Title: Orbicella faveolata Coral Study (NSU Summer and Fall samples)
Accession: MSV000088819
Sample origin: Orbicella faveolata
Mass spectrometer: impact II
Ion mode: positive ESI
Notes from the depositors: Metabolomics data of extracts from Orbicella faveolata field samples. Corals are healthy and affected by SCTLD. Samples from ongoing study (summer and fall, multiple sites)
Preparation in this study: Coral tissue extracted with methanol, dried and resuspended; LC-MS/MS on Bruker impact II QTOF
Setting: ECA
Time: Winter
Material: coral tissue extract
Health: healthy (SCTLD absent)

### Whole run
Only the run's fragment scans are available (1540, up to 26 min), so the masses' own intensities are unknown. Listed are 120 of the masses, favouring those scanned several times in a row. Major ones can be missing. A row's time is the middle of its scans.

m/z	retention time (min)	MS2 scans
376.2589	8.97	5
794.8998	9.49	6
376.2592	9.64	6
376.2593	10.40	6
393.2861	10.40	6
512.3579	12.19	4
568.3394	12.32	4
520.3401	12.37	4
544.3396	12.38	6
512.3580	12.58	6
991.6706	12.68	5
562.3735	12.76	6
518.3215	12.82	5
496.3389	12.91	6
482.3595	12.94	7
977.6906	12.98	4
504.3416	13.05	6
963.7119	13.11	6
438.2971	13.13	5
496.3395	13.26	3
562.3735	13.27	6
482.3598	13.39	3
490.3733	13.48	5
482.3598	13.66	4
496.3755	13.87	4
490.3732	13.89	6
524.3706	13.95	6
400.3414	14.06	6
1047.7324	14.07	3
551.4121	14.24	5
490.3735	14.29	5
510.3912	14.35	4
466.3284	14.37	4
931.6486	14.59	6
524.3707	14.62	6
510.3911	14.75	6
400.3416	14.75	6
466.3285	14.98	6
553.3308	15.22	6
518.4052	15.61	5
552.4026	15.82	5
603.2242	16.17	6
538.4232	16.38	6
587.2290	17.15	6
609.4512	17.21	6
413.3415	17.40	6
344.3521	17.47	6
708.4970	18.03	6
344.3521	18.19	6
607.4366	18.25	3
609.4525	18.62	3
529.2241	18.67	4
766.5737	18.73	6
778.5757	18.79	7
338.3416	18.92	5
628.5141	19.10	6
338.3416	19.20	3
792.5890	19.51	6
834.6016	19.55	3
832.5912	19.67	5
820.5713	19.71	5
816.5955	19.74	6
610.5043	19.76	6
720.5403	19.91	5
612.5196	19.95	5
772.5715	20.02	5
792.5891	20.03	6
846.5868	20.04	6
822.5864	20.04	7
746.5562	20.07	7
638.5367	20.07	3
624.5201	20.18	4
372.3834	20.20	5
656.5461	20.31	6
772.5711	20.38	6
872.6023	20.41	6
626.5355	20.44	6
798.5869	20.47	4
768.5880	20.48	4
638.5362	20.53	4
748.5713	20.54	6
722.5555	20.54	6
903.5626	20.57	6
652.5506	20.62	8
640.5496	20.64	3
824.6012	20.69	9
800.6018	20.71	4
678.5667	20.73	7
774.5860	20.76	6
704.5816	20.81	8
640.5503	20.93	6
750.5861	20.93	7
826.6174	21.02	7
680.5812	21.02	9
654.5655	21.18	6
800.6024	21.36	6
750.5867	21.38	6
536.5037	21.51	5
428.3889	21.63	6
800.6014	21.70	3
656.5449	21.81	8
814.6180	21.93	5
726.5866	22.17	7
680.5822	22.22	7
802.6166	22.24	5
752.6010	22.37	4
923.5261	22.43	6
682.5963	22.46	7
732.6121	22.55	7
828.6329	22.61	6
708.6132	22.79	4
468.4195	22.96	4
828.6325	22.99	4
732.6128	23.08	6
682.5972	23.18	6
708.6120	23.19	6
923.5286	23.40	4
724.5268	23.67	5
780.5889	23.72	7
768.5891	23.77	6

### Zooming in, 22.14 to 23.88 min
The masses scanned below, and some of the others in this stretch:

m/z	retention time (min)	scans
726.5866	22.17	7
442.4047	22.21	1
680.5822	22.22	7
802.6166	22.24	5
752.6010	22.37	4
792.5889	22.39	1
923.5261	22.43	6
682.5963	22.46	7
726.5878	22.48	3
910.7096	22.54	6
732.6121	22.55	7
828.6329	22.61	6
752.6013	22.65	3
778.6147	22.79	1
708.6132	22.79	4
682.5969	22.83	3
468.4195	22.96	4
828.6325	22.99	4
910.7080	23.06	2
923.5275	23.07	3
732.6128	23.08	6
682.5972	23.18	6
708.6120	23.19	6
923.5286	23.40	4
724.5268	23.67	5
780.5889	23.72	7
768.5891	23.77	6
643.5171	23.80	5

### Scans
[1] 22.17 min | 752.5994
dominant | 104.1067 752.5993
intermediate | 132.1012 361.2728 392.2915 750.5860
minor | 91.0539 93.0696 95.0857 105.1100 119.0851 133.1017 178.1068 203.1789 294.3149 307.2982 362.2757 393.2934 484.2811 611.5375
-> Tentative composition C44H82NO8+.
Peak assignments:
- 752.5993 C44H82NO8+ (precursor)
- 611.5375 C41H71O3+
- 392.2915 C24H40O4+•
- 361.2728 C23H37O3+
- 294.3149 C20H40N+
- 203.1789 C15H23+
- 178.1068 C7H16NO4+
- 132.1012 C6H14NO2+
- 119.0851 C9H11+
- 104.1067 C5H14NO+
- 95.0857 C7H11+
- 93.0696 C7H9+
- 91.0539 C7H7+

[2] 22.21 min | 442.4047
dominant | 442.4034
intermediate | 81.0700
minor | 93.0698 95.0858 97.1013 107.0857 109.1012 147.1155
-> Tentative composition C30H52NO+. (p = 0.88).
Peak assignments:
- 442.4034 C30H52NO+ (precursor)
- 109.1012 C8H13+
- 107.0857 C8H11+
- 97.1013 C7H13+
- 95.0858 C7H11+
- 93.0698 C7H9+
- 81.0700 C6H9+

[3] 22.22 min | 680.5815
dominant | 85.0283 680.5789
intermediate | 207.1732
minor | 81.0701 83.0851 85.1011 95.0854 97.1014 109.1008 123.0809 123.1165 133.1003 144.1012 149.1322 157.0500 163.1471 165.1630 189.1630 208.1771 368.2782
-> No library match. Formula: undetermined. Fragments with one fitting formula: 149.1322 C11H17+, 123.1165 C9H15+, 109.1008 C8H13+, 97.1014 C7H13+, 95.0854 C7H11+, 85.0283 C4H5O2+, 81.0701 C6H9+.

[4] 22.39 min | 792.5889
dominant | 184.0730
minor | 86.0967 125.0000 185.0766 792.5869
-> Probably PC O-38:6, C46H82NO7P, as [M+H]+. (p = 0.88).
Peak assignments:
- 792.5869 C46H83NO7P+ (precursor)
- 125.0000 C2H6O4P+
- 86.0967 C5H12N+

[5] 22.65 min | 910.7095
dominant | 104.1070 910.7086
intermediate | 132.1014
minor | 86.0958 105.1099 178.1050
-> Tentative composition C56H96NO8+.
Peak assignments:
- 910.7086 C56H96NO8+ (precursor)
- 132.1014 C6H14NO2+
- 104.1070 C5H14NO+
- 86.0958 C5H12N+

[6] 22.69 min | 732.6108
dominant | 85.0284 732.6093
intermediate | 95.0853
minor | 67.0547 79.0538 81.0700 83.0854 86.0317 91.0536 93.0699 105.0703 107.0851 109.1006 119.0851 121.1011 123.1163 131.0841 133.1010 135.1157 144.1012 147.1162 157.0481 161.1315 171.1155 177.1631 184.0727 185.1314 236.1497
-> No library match. Tentative formulas, best first: C45H82NO6+ 0.38. Fragments with one fitting formula: 147.1162 C11H15+, 133.1010 C10H13+, 123.1163 C9H15+, 121.1011 C9H13+, 119.0851 C9H11+, 109.1006 C8H13+, 107.0851 C8H11+, 95.0853 C7H11+, 93.0699 C7H9+, 85.0284 C4H5O2+, 83.0854 C6H11+, 81.0700 C6H9+, 79.0538 C6H7+.

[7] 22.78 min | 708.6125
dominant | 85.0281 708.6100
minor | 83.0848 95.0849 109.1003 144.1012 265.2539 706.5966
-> Tentative composition C43H82NO6+.
Peak assignments:
- 708.6100 C43H82NO6+ (precursor)
- 109.1003 C8H13+
- 95.0849 C7H11+
- 85.0281 C4H5O2+
- 83.0848 C6H11+

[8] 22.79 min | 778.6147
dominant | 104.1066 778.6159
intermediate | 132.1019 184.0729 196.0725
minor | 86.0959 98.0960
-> Tentative composition C46H84NO8+. This scan alone may not settle the call. (p = 0.61).
Peak assignments:
- 778.6159 C46H84NO8+ (precursor)
- 196.0725 C10H12O4+•
- 132.1019 C6H14NO2+
- 104.1066 C5H14NO+
- 98.0960 C6H12N+
- 86.0959 C5H12N+

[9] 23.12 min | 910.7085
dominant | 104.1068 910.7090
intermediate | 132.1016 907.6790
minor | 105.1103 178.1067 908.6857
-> Tentative composition C56H96NO8+.
Peak assignments:
- 910.7090 C56H96NO8+ (precursor)
- 178.1067 C7H16NO4+
- 132.1016 C6H14NO2+
- 104.1068 C5H14NO+

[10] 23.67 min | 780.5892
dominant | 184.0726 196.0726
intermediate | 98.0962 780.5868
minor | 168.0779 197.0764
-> Tentative composition C45H83NO7P+. (p = 0.89).
Peak assignments:
- 780.5868 C45H83NO7P+ (precursor)
- 196.0726 C6H15NO4P+
- 168.0779 C5H15NO3P+
- 98.0962 C6H12N+

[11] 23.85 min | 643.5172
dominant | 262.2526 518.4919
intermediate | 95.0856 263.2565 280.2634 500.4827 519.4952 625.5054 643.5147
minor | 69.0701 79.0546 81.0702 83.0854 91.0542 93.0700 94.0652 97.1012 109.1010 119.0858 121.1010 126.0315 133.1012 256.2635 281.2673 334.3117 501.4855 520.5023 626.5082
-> Tentative composition C36H72N2O5P+. (p = 0.73).
Candidates for C36H71N2O5P [M+H]+, with the chance of each:
- CCCCCCCCCC=CCCC=CC(O)C(COP(=O)(O)CCN)NC(=O)CCCCCCCCCCCCCCC 0.33
- not listed 0.67
Peak assignments:
- 643.5147 C36H72N2O5P+ (precursor)
- 625.5054 C36H70N2O4P+ (loss of H2O)
- 518.4919 C34H64NO2+
- 500.4827 C34H62NO+
- 280.2634 C18H34NO+
- 262.2526 C18H32N+
- 256.2635 C16H34NO+
- 133.1012 C10H13+
- 126.0315 C2H9NO3P+
- 121.1010 C9H13+
- 119.0858 C9H11+
- 109.1010 C8H13+
- 97.1012 C7H13+
- 95.0856 C7H11+
- 94.0652 C6H8N+
- 93.0700 C7H9+
- 91.0542 C7H7+
- 83.0854 C6H11+
- 81.0702 C6H9+
- 79.0546 C6H7+
- 69.0701 C5H9+

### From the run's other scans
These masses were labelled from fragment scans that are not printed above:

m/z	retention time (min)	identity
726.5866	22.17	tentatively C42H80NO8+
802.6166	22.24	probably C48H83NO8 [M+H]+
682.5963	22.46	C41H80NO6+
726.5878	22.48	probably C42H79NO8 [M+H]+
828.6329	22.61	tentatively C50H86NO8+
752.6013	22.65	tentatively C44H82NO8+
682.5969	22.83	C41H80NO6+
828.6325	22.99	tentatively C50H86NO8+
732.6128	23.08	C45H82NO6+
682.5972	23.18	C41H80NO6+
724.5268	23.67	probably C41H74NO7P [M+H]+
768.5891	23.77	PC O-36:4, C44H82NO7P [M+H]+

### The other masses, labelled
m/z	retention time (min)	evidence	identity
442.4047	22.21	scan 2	tentatively C30H52NO+
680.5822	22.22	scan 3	unknown
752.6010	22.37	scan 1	tentatively C44H82NO8+
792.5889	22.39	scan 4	likely PC O-38:6, C46H82NO7P [M+H]+
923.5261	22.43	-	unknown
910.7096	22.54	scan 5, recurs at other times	tentatively C56H96NO8+ (perhaps background, or a peak's tail)
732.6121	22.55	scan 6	unknown
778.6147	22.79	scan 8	tentatively C46H84NO8+
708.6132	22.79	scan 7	tentatively C43H82NO6+
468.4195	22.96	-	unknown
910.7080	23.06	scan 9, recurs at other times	tentatively C56H96NO8+ (perhaps background, or a peak's tail)
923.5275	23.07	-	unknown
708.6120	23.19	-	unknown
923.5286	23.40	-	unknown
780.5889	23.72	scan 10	tentatively C45H83NO7P+
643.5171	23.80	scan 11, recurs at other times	tentatively C36H72N2O5P+ (perhaps background, or a peak's tail)